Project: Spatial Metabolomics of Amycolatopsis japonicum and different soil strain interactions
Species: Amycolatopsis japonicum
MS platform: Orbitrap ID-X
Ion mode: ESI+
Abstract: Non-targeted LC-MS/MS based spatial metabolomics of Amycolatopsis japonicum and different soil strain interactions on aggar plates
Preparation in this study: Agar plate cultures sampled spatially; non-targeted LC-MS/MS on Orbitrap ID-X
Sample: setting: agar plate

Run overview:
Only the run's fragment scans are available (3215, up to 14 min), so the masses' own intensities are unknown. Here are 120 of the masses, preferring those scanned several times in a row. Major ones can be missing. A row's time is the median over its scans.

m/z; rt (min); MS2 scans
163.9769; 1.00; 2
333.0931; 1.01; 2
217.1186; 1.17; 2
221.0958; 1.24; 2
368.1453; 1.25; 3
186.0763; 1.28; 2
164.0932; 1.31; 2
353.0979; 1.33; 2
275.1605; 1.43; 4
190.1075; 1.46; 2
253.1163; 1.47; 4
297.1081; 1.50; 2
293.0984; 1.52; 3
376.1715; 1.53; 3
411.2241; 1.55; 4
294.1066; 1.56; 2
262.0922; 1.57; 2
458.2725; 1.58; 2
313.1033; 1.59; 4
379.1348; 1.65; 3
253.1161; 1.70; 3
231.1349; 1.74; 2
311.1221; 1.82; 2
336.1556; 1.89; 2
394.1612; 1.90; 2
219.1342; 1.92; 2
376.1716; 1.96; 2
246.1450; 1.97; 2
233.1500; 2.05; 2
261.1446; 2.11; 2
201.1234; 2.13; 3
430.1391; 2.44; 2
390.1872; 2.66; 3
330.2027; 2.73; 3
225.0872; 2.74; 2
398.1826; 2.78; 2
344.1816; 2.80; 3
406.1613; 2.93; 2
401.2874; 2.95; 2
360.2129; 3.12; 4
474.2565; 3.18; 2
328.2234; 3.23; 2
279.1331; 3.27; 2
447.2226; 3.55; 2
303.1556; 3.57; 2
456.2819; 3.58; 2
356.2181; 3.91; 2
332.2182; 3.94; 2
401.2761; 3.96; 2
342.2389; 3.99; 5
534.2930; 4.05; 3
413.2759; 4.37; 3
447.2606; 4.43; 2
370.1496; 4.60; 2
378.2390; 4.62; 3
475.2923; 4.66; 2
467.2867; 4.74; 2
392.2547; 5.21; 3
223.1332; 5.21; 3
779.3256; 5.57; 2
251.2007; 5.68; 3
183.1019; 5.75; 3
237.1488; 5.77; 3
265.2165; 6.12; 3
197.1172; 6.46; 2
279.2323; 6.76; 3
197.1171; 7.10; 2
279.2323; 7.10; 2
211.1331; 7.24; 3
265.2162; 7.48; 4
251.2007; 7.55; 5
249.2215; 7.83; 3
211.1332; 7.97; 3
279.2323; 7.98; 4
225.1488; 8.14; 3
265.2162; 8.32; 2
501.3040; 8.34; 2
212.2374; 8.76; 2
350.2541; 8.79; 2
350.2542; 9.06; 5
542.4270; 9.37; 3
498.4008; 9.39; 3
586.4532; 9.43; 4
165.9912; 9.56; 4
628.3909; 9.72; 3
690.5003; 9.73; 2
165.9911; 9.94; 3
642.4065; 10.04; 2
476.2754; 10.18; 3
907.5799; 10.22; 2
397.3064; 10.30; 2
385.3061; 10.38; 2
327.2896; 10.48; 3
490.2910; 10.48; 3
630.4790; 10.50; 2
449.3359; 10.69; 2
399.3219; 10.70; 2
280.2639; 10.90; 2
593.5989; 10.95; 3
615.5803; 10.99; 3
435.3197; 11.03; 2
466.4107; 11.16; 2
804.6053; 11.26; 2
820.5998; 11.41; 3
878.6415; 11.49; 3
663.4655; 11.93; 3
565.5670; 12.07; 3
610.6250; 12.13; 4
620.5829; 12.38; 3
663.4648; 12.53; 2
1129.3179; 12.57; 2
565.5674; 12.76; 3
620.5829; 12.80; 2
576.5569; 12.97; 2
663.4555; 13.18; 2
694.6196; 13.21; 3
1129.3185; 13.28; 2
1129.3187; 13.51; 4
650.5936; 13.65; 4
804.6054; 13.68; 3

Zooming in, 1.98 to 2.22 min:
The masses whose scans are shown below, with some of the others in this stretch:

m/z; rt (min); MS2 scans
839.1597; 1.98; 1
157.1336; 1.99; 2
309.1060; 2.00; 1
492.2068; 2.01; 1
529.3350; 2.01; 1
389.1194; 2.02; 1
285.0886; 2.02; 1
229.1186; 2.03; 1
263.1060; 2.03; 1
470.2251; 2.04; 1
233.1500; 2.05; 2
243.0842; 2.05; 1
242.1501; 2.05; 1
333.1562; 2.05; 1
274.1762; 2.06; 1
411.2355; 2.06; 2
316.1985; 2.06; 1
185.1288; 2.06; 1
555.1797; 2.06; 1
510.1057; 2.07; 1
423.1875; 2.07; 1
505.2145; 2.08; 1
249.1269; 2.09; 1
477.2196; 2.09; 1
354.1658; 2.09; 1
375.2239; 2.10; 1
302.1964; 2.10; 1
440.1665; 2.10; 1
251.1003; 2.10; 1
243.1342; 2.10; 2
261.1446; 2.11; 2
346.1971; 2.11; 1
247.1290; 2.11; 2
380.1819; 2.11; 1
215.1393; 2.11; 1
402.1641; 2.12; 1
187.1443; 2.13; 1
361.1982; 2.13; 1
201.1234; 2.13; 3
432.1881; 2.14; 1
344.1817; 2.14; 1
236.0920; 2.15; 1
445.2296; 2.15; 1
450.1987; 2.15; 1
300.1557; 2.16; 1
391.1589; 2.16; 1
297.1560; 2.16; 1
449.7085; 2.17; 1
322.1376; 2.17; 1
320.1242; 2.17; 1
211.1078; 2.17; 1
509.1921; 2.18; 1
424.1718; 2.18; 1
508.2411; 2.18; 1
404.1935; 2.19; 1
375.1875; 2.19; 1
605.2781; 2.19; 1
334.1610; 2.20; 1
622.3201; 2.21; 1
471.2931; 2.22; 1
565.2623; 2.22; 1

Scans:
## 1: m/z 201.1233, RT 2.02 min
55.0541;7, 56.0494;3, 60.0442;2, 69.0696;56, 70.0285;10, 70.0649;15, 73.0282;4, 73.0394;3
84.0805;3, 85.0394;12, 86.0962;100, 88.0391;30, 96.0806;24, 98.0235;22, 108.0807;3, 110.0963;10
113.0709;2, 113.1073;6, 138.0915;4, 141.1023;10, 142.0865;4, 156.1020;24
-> Composition C9H17N2O3+; not identified further. Possibly formed in the source. Confidence 0.98.
Assigned peaks: m/z 55.0541 C4H7+ (loss of C5H10N2O3); m/z 69.0696 C5H9+ (loss of C4H8N2O3); m/z 70.0285 C3H4NO+ (loss of C6H13NO2); m/z 70.0649 C4H8N+ (loss of C5H9NO3); m/z 85.0394 C3H5N2O+ (loss of C6H12O2); m/z 86.0962 C5H12N+ (loss of C4H5NO3); m/z 88.0391 C3H6NO2+ (loss of C6H11NO); m/z 96.0806 C6H10N+ (loss of C3H7NO3); m/z 98.0235 C4H4NO2+ (loss of C5H13NO); m/z 110.0963 C7H12N+ (loss of C2H5NO3); m/z 113.1073 C6H13N2+ (loss of C3H4O3); m/z 138.0915 C8H12NO+ (loss of CH5NO2); m/z 141.1023 C7H13N2O+ (loss of C2H4O2); m/z 156.1020 C8H14NO2+ (loss of CH3NO)

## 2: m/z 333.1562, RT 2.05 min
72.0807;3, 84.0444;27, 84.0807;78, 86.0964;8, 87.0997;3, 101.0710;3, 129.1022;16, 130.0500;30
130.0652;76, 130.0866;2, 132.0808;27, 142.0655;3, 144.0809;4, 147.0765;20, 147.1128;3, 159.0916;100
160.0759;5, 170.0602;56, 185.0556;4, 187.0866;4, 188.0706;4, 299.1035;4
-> Tentatively tryptophylglutamine, NC(=O)CCC(NC(=O)C(N)Cc1c[nH]c2ccccc12)C(=O)O or a related isomer (C16H20N4O4, [M+H]+). Confidence 0.53. Class: Carboxylic acids and derivatives.
Assigned peaks: m/z 84.0444 C4H6NO+; m/z 84.0807 C5H10N+; m/z 86.0964 C5H12N+; m/z 129.1022 C6H13N2O+; m/z 130.0500 C5H8NO3+; m/z 130.0652 C9H8N+; m/z 132.0808 C9H10N+; m/z 147.0765 C5H11N2O3+ (loss of C11H10N2O); m/z 159.0916 C10H11N2+ (loss of C6H10N2O4); m/z 160.0759 C10H10NO+ (loss of C6H11N3O3); m/z 170.0602 C11H8NO+ (loss of C5H13N3O3); m/z 188.0706 C11H10NO2+ (loss of C5H11N3O2)

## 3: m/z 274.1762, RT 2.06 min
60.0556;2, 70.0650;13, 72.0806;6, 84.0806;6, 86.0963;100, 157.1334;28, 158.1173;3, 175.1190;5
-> Ion C12H24N3O4+, likely [M+H]+ of C12H23N3O4; structure open. Confidence 0.98. Class: Polypeptides.
Possible structures for C12H23N3O4 [M+H]+ (probability): 0.15 Ile-Ala-Ala, CCC(C)C(N)C(=O)NC(C)C(=O)NC(C)C(=O)O; 0.11 Leu-Ala-Ala, CC(C)CC(N)C(=O)NC(C)C(=O)NC(C)C(=O)O; 0.74 other
Assigned peaks: m/z 70.0650 C4H8N+; m/z 72.0806 C4H10N+; m/z 84.0806 C5H10N+ (loss of C7H14N2O4); m/z 86.0963 C5H12N+ (loss of C7H12N2O4); m/z 157.1334 C8H17N2O+ (loss of C4H7NO3)

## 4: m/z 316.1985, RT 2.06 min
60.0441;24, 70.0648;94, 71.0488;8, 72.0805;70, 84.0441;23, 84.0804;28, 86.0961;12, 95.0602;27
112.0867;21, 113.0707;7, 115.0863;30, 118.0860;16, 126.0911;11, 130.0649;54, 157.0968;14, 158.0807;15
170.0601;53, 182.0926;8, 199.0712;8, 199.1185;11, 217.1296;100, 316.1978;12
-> Ion C13H26N5O4+, likely [M+H]+ of C13H25N5O4; structure open. Confidence 0.99. Class: Carboxylic acids and derivatives.
Possible structures for C13H25N5O4 [M+H]+ (probability): 0.20 CC(=O)NC(CCCN=C(N)N)C(=O)NC(C(=O)O)C(C)C; 0.80 other
Assigned peaks: m/z 60.0441 C2H6NO+; m/z 70.0648 C4H8N+; m/z 71.0488 C4H7O+; m/z 72.0805 C4H10N+; m/z 84.0441 C4H6NO+; m/z 84.0804 C5H10N+; m/z 86.0961 C5H12N+; m/z 95.0602 C5H7N2+; m/z 112.0867 C5H10N3+; m/z 113.0707 C5H9N2O+; m/z 115.0863 C5H11N2O+; m/z 118.0860 C5H12NO2+ (loss of C8H14N4O2); m/z 126.0911 C7H12NO+ (loss of C6H14N4O3); m/z 130.0649 C9H8N+; m/z 157.0968 C7H13N2O2+ (loss of C6H13N3O2); m/z 158.0807 C7H12NO3+ (loss of C6H14N4O); m/z 170.0601 C11H8NO+; m/z 182.0926 C8H12N3O2+ (loss of C5H14N2O2); m/z 199.0712 C8H11N2O4+ (loss of C5H15N3); m/z 199.1185 C8H15N4O2+ (loss of C5H11NO2); m/z 217.1296 C8H17N4O3+ (loss of C5H9NO); m/z 316.1978 C13H26N5O4+ (precursor)

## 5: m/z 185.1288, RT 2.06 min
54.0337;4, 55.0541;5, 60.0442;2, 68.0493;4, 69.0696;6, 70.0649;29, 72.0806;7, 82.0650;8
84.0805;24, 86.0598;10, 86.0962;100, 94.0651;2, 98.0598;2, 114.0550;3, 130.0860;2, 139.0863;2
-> Ion C9H17N2O2+, likely [M+H]+ of C9H16N2O2; structure open. Confidence 0.84. Class: Carboxylic acids and derivatives.
Assigned peaks: m/z 55.0541 C4H7+ (loss of C5H10N2O2); m/z 69.0696 C5H9+ (loss of C4H8N2O2); m/z 70.0649 C4H8N+ (loss of C5H9NO2); m/z 72.0806 C4H10N+ (loss of C5H7NO2); m/z 82.0650 C5H8N+ (loss of C4H9NO2); m/z 84.0805 C5H10N+ (loss of C4H7NO2); m/z 86.0598 C4H8NO+ (loss of C5H9NO); m/z 86.0962 C5H12N+ (loss of C4H5NO2)

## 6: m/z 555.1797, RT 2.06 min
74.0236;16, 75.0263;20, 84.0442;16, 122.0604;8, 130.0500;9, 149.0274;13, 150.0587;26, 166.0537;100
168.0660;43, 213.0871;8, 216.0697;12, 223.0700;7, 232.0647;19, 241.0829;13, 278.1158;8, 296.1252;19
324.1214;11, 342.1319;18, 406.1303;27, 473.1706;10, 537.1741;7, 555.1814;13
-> Ion C20H35N4O10S2+, likely [M+H]+ of C20H34N4O10S2; structure open. Confidence 0.92. Class: Carboxylic acids and derivatives.
Assigned peaks: m/z 74.0236 C2H4NO2+; m/z 75.0263 C3H7S+; m/z 84.0442 C4H6NO+; m/z 122.0604 C7H8NO+; m/z 130.0500 C5H8NO3+; m/z 149.0274 C5H9O3S+; m/z 150.0587 C5H12NO2S+; m/z 166.0537 C5H12NO3S+; m/z 168.0660 C8H10NO3+; m/z 213.0871 C9H13N2O4+; m/z 241.0829 C11H17N2S2+; m/z 324.1214 C11H22N3O6S+; m/z 342.1319 C11H24N3O7S+; m/z 406.1303 C12H28N3O8S2+ (loss of C8H7NO2); m/z 473.1706 C19H29N4O8S+; m/z 555.1814 C20H35N4O10S2+ (precursor)

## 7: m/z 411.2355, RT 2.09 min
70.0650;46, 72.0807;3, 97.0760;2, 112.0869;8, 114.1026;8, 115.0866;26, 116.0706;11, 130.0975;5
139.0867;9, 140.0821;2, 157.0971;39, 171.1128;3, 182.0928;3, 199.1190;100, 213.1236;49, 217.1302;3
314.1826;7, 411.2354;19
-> Ion C18H31N6O5+, likely [M+H]+ of C18H30N6O5; structure open. Confidence 1.00. Class: Polypeptides.
Possible structures for C18H30N6O5 [M+H]+ (probability): 0.16 CC(=O)NC(CCCNC(=N)N)C(=O)N1CCCC1C(=O)N1CCCC1C(=O)O (in silico); 0.84 other
Assigned peaks: m/z 70.0650 C4H8N+; m/z 112.0869 C5H10N3+; m/z 114.1026 C5H12N3+; m/z 115.0866 C5H11N2O+; m/z 116.0706 C5H10NO2+; m/z 130.0975 C5H12N3O+; m/z 139.0867 C7H11N2O+; m/z 157.0971 C7H13N2O2+; m/z 199.1190 C8H15N4O2+; m/z 213.1236 C10H17N2O3+ (loss of C8H14N4O2); m/z 314.1826 C13H24N5O4+ (loss of C5H7NO); m/z 411.2354 C18H31N6O5+ (precursor)

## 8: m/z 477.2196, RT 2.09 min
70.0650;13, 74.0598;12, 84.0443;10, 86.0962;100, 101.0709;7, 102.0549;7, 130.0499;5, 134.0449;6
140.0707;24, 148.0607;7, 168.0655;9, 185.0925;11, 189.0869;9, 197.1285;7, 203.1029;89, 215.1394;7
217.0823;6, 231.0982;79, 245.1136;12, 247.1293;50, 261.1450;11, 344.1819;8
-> Ion C19H33N4O10+, likely [M+H]+ of C19H32N4O10; structure open. Confidence 0.99. Class: Polypeptides.
Assigned peaks: m/z 70.0650 C4H8N+; m/z 74.0598 C3H8NO+; m/z 84.0443 C4H6NO+; m/z 86.0962 C5H12N+; m/z 101.0709 C4H9N2O+; m/z 102.0549 C4H8NO2+; m/z 130.0499 C5H8NO3+; m/z 134.0449 C4H8NO4+; m/z 140.0707 C7H10NO2+; m/z 148.0607 C5H10NO4+; m/z 168.0655 C8H10NO3+; m/z 185.0925 C8H13N2O3+; m/z 189.0869 C7H13N2O4+; m/z 197.1285 C10H17N2O2+; m/z 203.1029 C8H15N2O4+; m/z 215.1394 C10H19N2O3+; m/z 217.0823 C8H13N2O5+; m/z 231.0982 C9H15N2O5+; m/z 245.1136 C10H17N2O5+; m/z 247.1293 C10H19N2O5+; m/z 261.1450 C11H21N2O5+; m/z 344.1819 C15H26N3O6+ (loss of C4H7NO4)

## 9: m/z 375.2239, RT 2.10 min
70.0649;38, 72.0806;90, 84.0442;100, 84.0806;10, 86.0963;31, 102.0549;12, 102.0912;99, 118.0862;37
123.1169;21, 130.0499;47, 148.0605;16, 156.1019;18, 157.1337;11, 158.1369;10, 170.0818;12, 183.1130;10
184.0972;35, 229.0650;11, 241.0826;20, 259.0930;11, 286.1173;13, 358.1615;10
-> Small ions: 157.1337 C8H17N2O+, 156.1019 C8H14NO2+, 148.0605 C5H10NO4+, 130.0499 C5H8NO3+, 123.1169 C9H15+, 118.0862 C5H12NO2+, 102.0912 C5H12NO+, 102.0549 C4H8NO2+, 86.0963 C5H12N+, 84.0806 C5H10N+, 84.0442 C4H6NO+, 72.0806 C4H10N+, 70.0649 C4H8N+. Candidate ion formulas, none certain: C16H31N4O6+, score 0.39.

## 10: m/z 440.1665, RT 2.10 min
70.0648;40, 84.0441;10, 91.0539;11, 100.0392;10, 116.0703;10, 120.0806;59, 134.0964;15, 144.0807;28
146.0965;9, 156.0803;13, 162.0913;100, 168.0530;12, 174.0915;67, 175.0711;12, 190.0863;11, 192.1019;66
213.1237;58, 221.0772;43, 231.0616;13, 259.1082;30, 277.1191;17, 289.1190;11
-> Ion C19H26N3O9+, likely [M+H]+ of C19H25N3O9; structure open. Confidence 0.94.
Assigned peaks: m/z 70.0648 C4H8N+; m/z 84.0441 C4H6NO+; m/z 91.0539 C7H7+; m/z 100.0392 C4H6NO2+; m/z 116.0703 C5H10NO2+; m/z 120.0806 C8H10N+; m/z 134.0964 C9H12N+; m/z 144.0807 C10H10N+; m/z 146.0965 C10H12N+; m/z 156.0803 C11H10N+; m/z 162.0913 C10H12NO+; m/z 168.0530 C7H8N2O3+•; m/z 174.0915 C11H12NO+; m/z 175.0711 C6H11N2O4+; m/z 190.0863 C11H12NO2+; m/z 192.1019 C11H14NO2+; m/z 213.1237 C10H17N2O3+; m/z 221.0772 C7H13N2O6+; m/z 231.0616 C8H11N2O6+; m/z 259.1082 C14H15N2O3+ (loss of C5H11NO6); m/z 277.1191 C14H17N2O4+ (loss of C5H9NO5); m/z 289.1190 C15H17N2O4+ (loss of C4H9NO5)

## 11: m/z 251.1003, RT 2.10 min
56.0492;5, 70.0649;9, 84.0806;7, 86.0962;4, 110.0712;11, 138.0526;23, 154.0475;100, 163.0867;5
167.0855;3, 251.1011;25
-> Ion C10H16N2NaO4+, likely [M+Na]+ of C10H16N2O4; structure open. Confidence 0.97. Class: Carboxylic acids and derivatives.
Possible structures for C10H16N2O4 [M+Na]+ (probability): 0.11 1-[(2S)-2-acetamidopropanoyl]pyrrolidine-2-carboxylic acid, CC(=O)NC(C)C(=O)N1CCCC1C(=O)O; 0.05 Hydroxyprolyl-Proline, O=C(O)C1CCCN1C(=O)C1CC(O)CN1; 0.84 other
Assigned peaks: m/z 56.0492 C3H6N+ (loss of C7H10NNaO4); m/z 70.0649 C4H8N+ (loss of C6H8NNaO4); m/z 84.0806 C5H10N+ (loss of C5H6NNaO4); m/z 86.0962 C5H12N+ (loss of C5H4NNaO4); m/z 138.0526 C5H9NNaO2+ (loss of C5H7NO2); m/z 154.0475 C5H9NNaO3+ (loss of C5H7NO); m/z 163.0867 C9H11N2O+; m/z 251.1011 C10H16N2NaO4+ (precursor)

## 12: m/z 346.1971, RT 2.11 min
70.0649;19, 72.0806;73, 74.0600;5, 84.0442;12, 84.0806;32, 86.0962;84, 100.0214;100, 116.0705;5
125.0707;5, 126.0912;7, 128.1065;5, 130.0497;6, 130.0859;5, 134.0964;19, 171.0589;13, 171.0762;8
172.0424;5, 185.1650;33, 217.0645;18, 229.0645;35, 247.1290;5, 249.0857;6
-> Small ions: 171.0762 C7H11N2O3+, 134.0964 C9H12N+, 130.0497 C5H8NO3+, 126.0912 C7H12NO+, 116.0705 C5H10NO2+, 86.0962 C5H12N+, 84.0806 C5H10N+, 84.0442 C4H6NO+, 72.0806 C4H10N+, 70.0649 C4H8N+.

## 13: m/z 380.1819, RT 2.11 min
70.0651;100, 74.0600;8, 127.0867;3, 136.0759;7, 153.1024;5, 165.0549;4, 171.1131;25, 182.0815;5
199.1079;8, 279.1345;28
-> Tentatively Thr-Pro-Tyr, CC(O)C(N)C(=O)N1CCCC1C(=O)NC(Cc1ccc(O)cc1)C(=O)O or a related isomer (C18H25N3O6, [M+H]+). Confidence 0.53.
Assigned peaks: m/z 70.0651 C4H8N+; m/z 74.0600 C3H8NO+; m/z 136.0759 C8H10NO+; m/z 153.1024 C8H13N2O+; m/z 171.1131 C8H15N2O2+; m/z 182.0815 C9H12NO3+ (loss of C9H14N2O3); m/z 199.1079 C9H15N2O3+ (loss of C9H11NO3); m/z 279.1345 C14H19N2O4+ (loss of C4H7NO2)

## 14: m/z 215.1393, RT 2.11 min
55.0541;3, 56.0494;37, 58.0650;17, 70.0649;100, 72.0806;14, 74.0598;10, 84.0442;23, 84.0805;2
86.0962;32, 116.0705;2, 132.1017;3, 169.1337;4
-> Composition C10H19N2O3+; not identified further. Possibly formed in the source. Confidence 1.00.
Assigned peaks: m/z 56.0494 C3H6N+ (loss of C7H13NO3); m/z 58.0650 C3H8N+ (loss of C7H11NO3); m/z 70.0649 C4H8N+ (loss of C6H11NO3); m/z 72.0806 C4H10N+ (loss of C6H9NO3); m/z 74.0598 C3H8NO+ (loss of C7H11NO2); m/z 84.0442 C4H6NO+ (loss of C6H13NO2); m/z 86.0962 C5H12N+ (loss of C5H7NO3); m/z 169.1337 C9H17N2O+ (loss of CH2O2)

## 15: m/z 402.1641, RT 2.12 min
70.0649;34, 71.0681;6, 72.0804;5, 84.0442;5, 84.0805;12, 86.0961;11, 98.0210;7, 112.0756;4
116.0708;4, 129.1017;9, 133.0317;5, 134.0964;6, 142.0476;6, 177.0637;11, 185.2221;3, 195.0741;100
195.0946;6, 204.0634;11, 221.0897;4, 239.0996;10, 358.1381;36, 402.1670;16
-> Elutes with scan 13, and together they fit one molecule, C18H25N3O6, as [M+H]+ there and [M+Na]+ here. That would make the ion C18H25N3NaO6+.
Assigned peaks: m/z 70.0649 C4H8N+; m/z 72.0804 C4H10N+; m/z 84.0442 C4H6NO+; m/z 84.0805 C5H10N+; m/z 86.0961 C5H12N+; m/z 98.0210 C2H5NNaO2+; m/z 129.1017 C6H13N2O+; m/z 134.0964 C9H12N+; m/z 142.0476 C4H9NNaO3+; m/z 177.0637 C7H10N2NaO2+; m/z 195.0741 C7H12N2NaO3+; m/z 204.0634 C9H11NNaO3+ (loss of C9H14N2O3); m/z 239.0996 C9H16N2NaO4+ (loss of C9H9NO2); m/z 402.1670 C18H25N3NaO6+ (precursor)

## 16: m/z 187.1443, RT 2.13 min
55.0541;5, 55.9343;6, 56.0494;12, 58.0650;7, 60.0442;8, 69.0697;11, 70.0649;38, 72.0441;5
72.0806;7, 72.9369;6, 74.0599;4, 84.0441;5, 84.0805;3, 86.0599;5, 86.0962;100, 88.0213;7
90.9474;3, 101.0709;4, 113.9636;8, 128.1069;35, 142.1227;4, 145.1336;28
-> Composition C9H19N2O2+; not identified further. Confidence 1.00. Class: Carboxylic acids and derivatives. Possibly formed in the source.
Assigned peaks: m/z 55.0541 C4H7+ (loss of C5H12N2O2); m/z 56.0494 C3H6N+ (loss of C6H13NO2); m/z 58.0650 C3H8N+ (loss of C6H11NO2); m/z 60.0442 C2H6NO+ (loss of C7H13NO); m/z 69.0697 C5H9+ (loss of C4H10N2O2); m/z 70.0649 C4H8N+ (loss of C5H11NO2); m/z 72.0441 C3H6NO+ (loss of C6H13NO); m/z 72.0806 C4H10N+ (loss of C5H9NO2); m/z 74.0599 C3H8NO+ (loss of C6H11NO); m/z 84.0441 C4H6NO+ (loss of C5H13NO); m/z 86.0599 C4H8NO+ (loss of C5H11NO); m/z 86.0962 C5H12N+ (loss of C4H7NO2); m/z 101.0709 C4H9N2O+ (loss of C5H10O); m/z 128.1069 C7H14NO+ (loss of C2H5NO); m/z 142.1227 C8H16NO+ (loss of CH3NO); m/z 145.1336 C7H17N2O+ (loss of C2H2O)

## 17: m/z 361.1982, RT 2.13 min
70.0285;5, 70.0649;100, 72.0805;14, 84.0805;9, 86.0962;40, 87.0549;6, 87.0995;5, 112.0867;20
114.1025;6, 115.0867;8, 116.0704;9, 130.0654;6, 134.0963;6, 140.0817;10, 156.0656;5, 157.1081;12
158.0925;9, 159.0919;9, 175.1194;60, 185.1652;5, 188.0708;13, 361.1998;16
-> Ion C17H25N6O3+, likely [M+H]+ of C17H24N6O3; structure open. Confidence 0.94. Class: Carboxylic acids and derivatives.
Possible structures for C17H24N6O3 [M+H]+ (probability): 0.19 N=C(N)NCCCC(N)C(=O)NC(Cc1c[nH]c2ccccc12)C(=O)O; 0.81 other
Assigned peaks: m/z 70.0285 C3H4NO+; m/z 70.0649 C4H8N+; m/z 72.0805 C4H10N+; m/z 84.0805 C5H10N+; m/z 86.0962 C5H12N+; m/z 87.0549 C3H7N2O+; m/z 112.0867 C5H10N3+; m/z 114.1025 C5H12N3+; m/z 115.0867 C5H11N2O+; m/z 116.0704 C5H10NO2+; m/z 130.0654 C9H8N+; m/z 134.0963 C9H12N+; m/z 140.0817 C6H10N3O+; m/z 156.0656 C7H10NO3+; m/z 157.1081 C6H13N4O+; m/z 158.0925 C6H12N3O2+; m/z 159.0919 C10H11N2+; m/z 175.1194 C6H15N4O2+ (loss of C11H10N2O); m/z 185.1652 C10H21N2O+ (loss of C7H4N4O2); m/z 188.0708 C11H10NO2+ (loss of C6H15N5O); m/z 361.1998 C17H25N6O3+ (precursor)

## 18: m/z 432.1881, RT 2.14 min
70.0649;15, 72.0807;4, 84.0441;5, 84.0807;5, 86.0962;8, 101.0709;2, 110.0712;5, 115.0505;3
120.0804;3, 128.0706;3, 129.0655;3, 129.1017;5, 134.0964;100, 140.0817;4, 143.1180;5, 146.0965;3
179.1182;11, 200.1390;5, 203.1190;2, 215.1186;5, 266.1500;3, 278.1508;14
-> Small ions: 143.1180 C7H15N2O+, 134.0964 C9H12N+, 86.0962 C5H12N+, 84.0441 C4H6NO+, 70.0649 C4H8N+. Candidate ion formulas, none certain: C20H26N5O6+, score 0.36.

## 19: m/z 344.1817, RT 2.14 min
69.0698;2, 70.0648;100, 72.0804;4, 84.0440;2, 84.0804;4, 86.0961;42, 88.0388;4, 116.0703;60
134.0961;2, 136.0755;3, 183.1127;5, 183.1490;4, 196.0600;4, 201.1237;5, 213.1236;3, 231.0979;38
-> Ion C15H26N3O6+, likely [M+H]+ of C15H25N3O6; structure open. Confidence 1.00. Class: Polypeptides.
Possible structures for C15H25N3O6 [M+H]+ (probability): 0.49 Ile-Asp-Pro, CCC(C)C(N)C(=O)NC(CC(=O)O)C(=O)N1CCCC1C(=O)O; 0.11 Leu-Asp-Pro, CC(C)CC(N)C(=O)NC(CC(=O)O)C(=O)N1CCCC1C(=O)O; 0.40 other
Assigned peaks: m/z 70.0648 C4H8N+; m/z 84.0804 C5H10N+; m/z 86.0961 C5H12N+; m/z 116.0703 C5H10NO2+; m/z 183.1127 C9H15N2O2+ (loss of C6H11NO4); m/z 201.1237 C9H17N2O3+ (loss of C6H9NO3); m/z 231.0979 C9H15N2O5+ (loss of C6H11NO)

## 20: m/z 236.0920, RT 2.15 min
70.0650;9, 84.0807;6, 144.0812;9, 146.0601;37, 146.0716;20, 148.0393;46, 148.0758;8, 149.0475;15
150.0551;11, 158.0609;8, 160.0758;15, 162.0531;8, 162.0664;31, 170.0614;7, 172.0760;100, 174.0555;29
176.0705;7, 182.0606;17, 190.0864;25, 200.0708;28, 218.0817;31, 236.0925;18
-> Ion C12H14NO4+, likely [M+H]+ of C12H13NO4; structure open. Confidence 0.91.
Assigned peaks: m/z 70.0650 C4H8N+ (loss of C8H6O4); m/z 84.0807 C5H10N+ (loss of C7H4O4); m/z 144.0812 C10H10N+ (loss of C2H4O4); m/z 146.0601 C9H8NO+ (loss of C3H6O3); m/z 146.0716 C10H10O+•; m/z 148.0393 C8H6NO2+ (loss of C4H8O2); m/z 148.0758 C9H10NO+ (loss of C3H4O3); m/z 149.0475 C8H7NO2+•; m/z 150.0551 C8H8NO2+ (loss of C4H6O2); m/z 158.0609 C10H8NO+ (loss of C2H6O3); m/z 160.0758 C10H10NO+ (loss of C2H4O3); m/z 172.0760 C11H10NO+ (loss of CH2O2 + H2O); m/z 174.0555 C10H8NO2+ (loss of C2H6O2); m/z 176.0705 C10H10NO2+ (loss of C2H4O2); m/z 182.0606 C12H8NO+ (loss of 3 H2O); m/z 190.0864 C11H12NO2+ (loss of CH2O2); m/z 200.0708 C12H10NO2+ (loss of 2 H2O); m/z 218.0817 C12H12NO3+ (loss of H2O); m/z 236.0925 C12H14NO4+ (precursor)

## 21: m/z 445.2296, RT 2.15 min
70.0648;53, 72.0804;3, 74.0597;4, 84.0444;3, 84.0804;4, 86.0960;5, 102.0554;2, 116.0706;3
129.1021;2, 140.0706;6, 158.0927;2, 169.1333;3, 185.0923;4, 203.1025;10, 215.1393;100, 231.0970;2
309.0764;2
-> Ion C19H33N4O8+, likely [M+H]+ of C19H32N4O8; structure open. Confidence 0.99. Class: Polypeptides.
Possible structures for C19H32N4O8 [M+H]+ (probability): 0.16 CC(C)C(NC(=O)C1CCCN1C(=O)C(CCC(=O)O)NC(=O)C(N)C(C)O)C(=O)O (in silico); 0.84 other
Assigned peaks: m/z 70.0648 C4H8N+; m/z 86.0960 C5H12N+; m/z 140.0706 C7H10NO2+; m/z 203.1025 C8H15N2O4+; m/z 215.1393 C10H19N2O3+

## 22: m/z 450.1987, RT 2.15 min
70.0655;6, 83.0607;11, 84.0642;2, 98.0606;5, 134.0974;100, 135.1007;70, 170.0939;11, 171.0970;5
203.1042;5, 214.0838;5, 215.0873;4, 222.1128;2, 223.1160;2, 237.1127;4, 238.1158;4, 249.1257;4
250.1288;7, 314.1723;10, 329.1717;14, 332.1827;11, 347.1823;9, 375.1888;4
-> Small ions: 83.0607 C4H7N2+, 70.0655 C4H8N+.

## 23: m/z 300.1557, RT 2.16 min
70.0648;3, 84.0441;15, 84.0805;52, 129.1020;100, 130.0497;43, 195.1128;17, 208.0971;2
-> Composition C13H22N3O5+; not identified further. Confidence 0.99.
Possible structures (probability): 0.19 CC(=O)NC(CCC(=O)NC1CCCCNC1=O)C(=O)O as [M+H]+ (in silico); 0.10 CC(=O)NC(CCC(=O)O)C(=O)NC(CCCCN)C(=O)O as [M+H-H2O]+; 0.71 other
Assigned peaks: m/z 84.0441 C4H6NO+; m/z 84.0805 C5H10N+; m/z 129.1020 C6H13N2O+ (loss of C7H9NO4); m/z 130.0497 C5H8NO3+ (loss of C8H14N2O2); m/z 195.1128 C10H15N2O2+ (loss of C3H7NO3)

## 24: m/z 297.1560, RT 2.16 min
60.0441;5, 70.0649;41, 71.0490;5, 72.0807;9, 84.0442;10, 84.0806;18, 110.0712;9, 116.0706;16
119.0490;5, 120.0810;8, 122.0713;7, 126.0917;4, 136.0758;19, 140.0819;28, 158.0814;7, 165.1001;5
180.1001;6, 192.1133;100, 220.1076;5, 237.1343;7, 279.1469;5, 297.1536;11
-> Ion C13H21N4O4+, likely [M+H]+ of C13H20N4O4; structure open. Confidence 0.92. Class: Carboxylic acids and derivatives.
Possible structures for C13H20N4O4 [M+H]+ (probability): 0.12 CC(=O)NC(CCCNc1nc(C)c(O)c(C)n1)C(=O)O (in silico); 0.08 CC(=O)NC(CCCNc1nc(C)cc(CO)n1)C(=O)O (in silico); 0.80 other
Assigned peaks: m/z 60.0441 C2H6NO+; m/z 70.0649 C4H8N+; m/z 71.0490 C4H7O+; m/z 72.0807 C4H10N+; m/z 84.0442 C4H6NO+; m/z 84.0806 C5H10N+; m/z 110.0712 C5H8N3+ (loss of C8H13NO4); m/z 116.0706 C5H10NO2+ (loss of C8H11N3O2); m/z 119.0490 C8H7O+ (loss of C5H14N4O3); m/z 120.0810 C8H10N+ (loss of C5H11N3O4); m/z 122.0713 C6H8N3+ (loss of C7H13NO4); m/z 126.0917 C7H12NO+ (loss of C6H9N3O3); m/z 136.0758 C8H10NO+ (loss of C5H11N3O3); m/z 140.0819 C6H10N3O+ (loss of C7H11NO3); m/z 158.0814 C7H12NO3+ (loss of C6H9N3O); m/z 192.1133 C10H14N3O+ (loss of C3H7NO3); m/z 220.1076 C11H14N3O2+ (loss of C2H7NO2); m/z 237.1343 C11H17N4O2+ (loss of C2H4O2); m/z 297.1536 C13H21N4O4+ (precursor)

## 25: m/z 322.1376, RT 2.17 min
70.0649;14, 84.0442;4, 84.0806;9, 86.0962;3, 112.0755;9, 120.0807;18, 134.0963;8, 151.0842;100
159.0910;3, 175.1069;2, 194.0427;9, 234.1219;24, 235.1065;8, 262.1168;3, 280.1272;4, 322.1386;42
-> Ion C13H21N3NaO5+, likely [M+Na]+ of C13H21N3O5; structure open. Confidence 0.95. Class: Carboxylic acids and derivatives.
Assigned peaks: m/z 70.0649 C4H8N+; m/z 84.0806 C5H10N+; m/z 112.0755 C6H10NO+; m/z 120.0807 C8H10N+; m/z 134.0963 C9H12N+ (loss of C4H9N2NaO5); m/z 151.0842 C6H12N2NaO+ (loss of C7H9NO4); m/z 194.0427 C7H9NNaO4+ (loss of C6H12N2O); m/z 234.1219 C10H17N3NaO2+ (loss of C3H4O3); m/z 322.1386 C13H21N3NaO5+ (precursor)

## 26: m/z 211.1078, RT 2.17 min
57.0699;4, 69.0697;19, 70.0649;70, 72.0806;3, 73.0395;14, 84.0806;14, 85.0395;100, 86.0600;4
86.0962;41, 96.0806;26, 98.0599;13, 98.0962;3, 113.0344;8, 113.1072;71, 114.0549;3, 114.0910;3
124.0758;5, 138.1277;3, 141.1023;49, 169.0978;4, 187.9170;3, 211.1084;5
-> Composition C10H15N2O3+; not identified further. Confidence 0.99. Class: Carboxylic acids and derivatives.
Assigned peaks: m/z 69.0697 C5H9+ (loss of C5H6N2O3); m/z 70.0649 C4H8N+ (loss of C6H7NO3); m/z 73.0395 C2H5N2O+ (loss of C8H10O2); m/z 84.0806 C5H10N+ (loss of C5H5NO3); m/z 85.0395 C3H5N2O+ (loss of C7H10O2); m/z 86.0962 C5H12N+ (loss of C5H3NO3); m/z 96.0806 C6H10N+ (loss of C4H5NO3); m/z 98.0599 C5H8NO+ (loss of C5H7NO2); m/z 113.0344 C4H5N2O2+ (loss of C6H10O); m/z 113.1072 C6H13N2+ (loss of C4H2O3); m/z 124.0758 C7H10NO+ (loss of C3H5NO2); m/z 141.1023 C7H13N2O+ (loss of C3H2O2); m/z 169.0978 C8H13N2O2+ (loss of C2H2O); m/z 211.1084 C10H15N2O3+ (precursor)

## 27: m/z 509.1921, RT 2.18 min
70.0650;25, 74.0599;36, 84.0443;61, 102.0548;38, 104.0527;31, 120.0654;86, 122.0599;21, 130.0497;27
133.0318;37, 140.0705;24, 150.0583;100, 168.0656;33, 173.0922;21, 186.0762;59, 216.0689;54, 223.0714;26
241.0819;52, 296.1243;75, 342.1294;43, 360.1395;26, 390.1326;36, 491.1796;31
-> Ion C19H33N4O10S+, likely [M+H]+ of C19H32N4O10S; structure open. Confidence 0.93. Class: Carboxylic acids and derivatives.
Assigned peaks: m/z 70.0650 C4H8N+; m/z 74.0599 C3H8NO+; m/z 84.0443 C4H6NO+; m/z 102.0548 C4H8NO2+; m/z 104.0527 C4H10NS+; m/z 120.0654 C4H10NO3+; m/z 122.0599 C7H8NO+; m/z 130.0497 C5H8NO3+; m/z 133.0318 C5H9O2S+; m/z 140.0705 C7H10NO2+; m/z 150.0583 C5H12NO2S+; m/z 168.0656 C8H10NO3+; m/z 173.0922 C7H13N2O3+; m/z 186.0762 C8H12NO4+; m/z 216.0689 C9H14NO3S+; m/z 223.0714 C10H11N2O4+; m/z 241.0819 C10H13N2O5+; m/z 296.1243 C13H18N3O5+; m/z 342.1294 C14H20N3O7+ (loss of C5H13NO3S); m/z 360.1395 C14H22N3O8+ (loss of C5H11NO2S); m/z 390.1326 C15H24N3O7S+ (loss of C4H9NO3); m/z 491.1796 C19H31N4O9S+ (loss of H2O)

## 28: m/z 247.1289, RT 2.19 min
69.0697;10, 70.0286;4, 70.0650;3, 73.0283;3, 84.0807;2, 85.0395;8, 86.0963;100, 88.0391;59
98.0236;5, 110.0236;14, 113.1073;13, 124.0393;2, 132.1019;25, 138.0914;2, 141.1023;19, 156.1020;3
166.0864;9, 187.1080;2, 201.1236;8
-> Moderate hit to aspartylleucine, CC(C)CC(NC(=O)C(N)CC(=O)O)C(=O)O; C10H18N2O5 as [M+H]+. The formula is firmer than the structure. Belongs to Organic acids and derivatives / Carboxylic acids and derivatives.
Assigned peaks: m/z 69.0697 C5H9+ (loss of C5H10N2O5); m/z 70.0286 C3H4NO+ (loss of C7H15NO4); m/z 70.0650 C4H8N+ (loss of C6H11NO5); m/z 84.0807 C5H10N+ (loss of C5H9NO5); m/z 85.0395 C3H5N2O+ (loss of C7H14O4); m/z 86.0963 C5H12N+ (loss of C5H7NO5); m/z 88.0391 C3H6NO2+ (loss of C7H13NO3); m/z 98.0236 C4H4NO2+ (loss of C6H15NO3); m/z 110.0236 C5H4NO2+; m/z 113.1073 C6H13N2+ (loss of C4H6O5); m/z 124.0393 C6H6NO2+; m/z 132.1019 C6H14NO2+ (loss of C4H5NO3); m/z 141.1023 C7H13N2O+ (loss of C3H6O4); m/z 156.1020 C8H14NO2+ (loss of C2H5NO3); m/z 166.0864 C9H12NO2+; m/z 187.1080 C8H15N2O3+ (loss of C2H4O2); m/z 201.1236 C9H17N2O3+ (loss of CH2O2)

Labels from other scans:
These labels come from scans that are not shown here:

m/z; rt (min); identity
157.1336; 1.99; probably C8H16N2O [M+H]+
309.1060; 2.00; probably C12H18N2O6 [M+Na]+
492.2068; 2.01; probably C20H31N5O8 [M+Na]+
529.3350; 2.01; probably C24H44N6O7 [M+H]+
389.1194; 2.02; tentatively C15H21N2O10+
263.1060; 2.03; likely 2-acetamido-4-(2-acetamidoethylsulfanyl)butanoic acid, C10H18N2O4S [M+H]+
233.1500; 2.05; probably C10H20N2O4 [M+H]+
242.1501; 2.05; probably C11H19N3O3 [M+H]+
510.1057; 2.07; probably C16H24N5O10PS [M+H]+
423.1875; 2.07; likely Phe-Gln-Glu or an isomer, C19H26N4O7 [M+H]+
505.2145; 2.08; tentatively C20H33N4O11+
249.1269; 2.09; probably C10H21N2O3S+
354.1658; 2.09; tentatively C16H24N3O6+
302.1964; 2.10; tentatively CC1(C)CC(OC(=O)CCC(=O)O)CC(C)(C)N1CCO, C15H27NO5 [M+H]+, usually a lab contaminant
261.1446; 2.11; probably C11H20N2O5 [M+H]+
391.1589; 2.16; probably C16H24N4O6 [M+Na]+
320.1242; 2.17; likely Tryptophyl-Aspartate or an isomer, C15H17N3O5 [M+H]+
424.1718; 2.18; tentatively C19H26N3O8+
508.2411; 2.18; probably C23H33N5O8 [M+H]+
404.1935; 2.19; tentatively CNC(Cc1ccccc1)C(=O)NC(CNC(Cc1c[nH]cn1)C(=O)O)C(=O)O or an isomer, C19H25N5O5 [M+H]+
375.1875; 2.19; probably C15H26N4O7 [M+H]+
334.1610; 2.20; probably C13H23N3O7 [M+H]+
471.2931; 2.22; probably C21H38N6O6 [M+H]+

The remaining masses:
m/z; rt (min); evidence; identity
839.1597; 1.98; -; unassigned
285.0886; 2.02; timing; probably [M+Na]+ of the molecule that gives 263.1060 (C10H18N2O4S)
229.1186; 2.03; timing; probably [M+H]+ of the molecule that gives 251.1003 (C10H16N2O4)
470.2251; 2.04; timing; probably [M+H]+ of the molecule that gives 492.2068 (C20H31N5O8)
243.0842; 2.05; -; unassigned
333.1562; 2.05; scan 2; tentatively tryptophylglutamine or an isomer, C16H20N4O4 [M+H]+
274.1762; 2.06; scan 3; probably C12H23N3O4 [M+H]+
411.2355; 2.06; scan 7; probably C18H30N6O5 [M+H]+
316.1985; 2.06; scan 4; probably C13H25N5O4 [M+H]+
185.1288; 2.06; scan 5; probably C9H16N2O2 [M+H]+
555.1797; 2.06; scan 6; probably C20H34N4O10S2 [M+H]+
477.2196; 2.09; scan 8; probably C19H32N4O10 [M+H]+
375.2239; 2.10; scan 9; unassigned
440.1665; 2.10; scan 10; probably C19H25N3O9 [M+H]+
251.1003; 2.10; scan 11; probably C10H16N2O4 [M+Na]+
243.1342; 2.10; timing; probably [M+H-H2O]+ of the molecule that gives 261.1446 (C11H20N2O5)
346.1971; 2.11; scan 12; unassigned
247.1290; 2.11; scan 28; tentatively aspartylleucine or an isomer, C10H18N2O5 [M+H]+
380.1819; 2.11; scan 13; tentatively Thr-Pro-Tyr or an isomer, C18H25N3O6 [M+H]+
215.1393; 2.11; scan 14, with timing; probably [M+H-H2O]+ of the molecule that gives 233.1500 (C10H20N2O4)
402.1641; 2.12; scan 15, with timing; probably [M+Na]+ of the molecule that gives 380.1819 (tentatively Thr-Pro-Tyr or an isomer)
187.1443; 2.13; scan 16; C9H19N2O2+
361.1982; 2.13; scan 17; probably C17H24N6O3 [M+H]+
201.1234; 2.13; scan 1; C9H17N2O3+
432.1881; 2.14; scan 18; unassigned
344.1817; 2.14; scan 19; probably C15H25N3O6 [M+H]+
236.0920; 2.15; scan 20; probably C12H13NO4 [M+H]+
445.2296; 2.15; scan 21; probably C19H32N4O8 [M+H]+
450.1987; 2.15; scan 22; unassigned
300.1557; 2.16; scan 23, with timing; probably [M+H]+ of the molecule that gives 322.1376 (C13H21N3O5)
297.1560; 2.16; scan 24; probably C13H20N4O4 [M+H]+
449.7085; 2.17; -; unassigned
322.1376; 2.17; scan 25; probably C13H21N3O5 [M+Na]+
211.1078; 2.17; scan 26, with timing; probably [M+H-2H2O]+ of the molecule that gives 247.1290 (tentatively aspartylleucine or an isomer)
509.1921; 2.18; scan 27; probably C19H32N4O10S [M+H]+
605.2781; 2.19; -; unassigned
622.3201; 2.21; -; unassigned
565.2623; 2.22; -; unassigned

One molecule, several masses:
- At 2.01 min, 2 masses probably come from one molecule, C20H31N5O8: 492.2068 [M+Na]+ and 470.2251 [M+H]+.
- At 2.03 min, 2 masses probably come from one molecule, likely 2-acetamido-4-(2-acetamidoethylsulfanyl)butanoic acid (C10H18N2O4S): 263.1060 [M+H]+ and 285.0886 [M+Na]+.
- At 2.05 min, 2 masses probably come from one molecule, C10H20N2O4: 233.1500 [M+H]+ and 215.1393 [M+H-H2O]+.
- At 2.10 min, 2 masses probably come from one molecule, C10H16N2O4: 251.1003 [M+Na]+ and 229.1186 [M+H]+.
- At 2.11 min, 2 masses probably come from one molecule, C11H20N2O5: 261.1446 [M+H]+ and 243.1342 [M+H-H2O]+.
- At 2.11 min, 2 masses probably come from one molecule, tentatively aspartylleucine or an isomer (C10H18N2O5): 247.1290 [M+H]+ and 211.1078 [M+H-2H2O]+.
- At 2.11 min, 2 masses probably come from one molecule, tentatively Thr-Pro-Tyr or an isomer (C18H25N3O6): 380.1819 [M+H]+ and 402.1641 [M+Na]+.
- At 2.17 min, 2 masses probably come from one molecule, C13H21N3O5: 322.1376 [M+Na]+ and 300.1557 [M+H]+.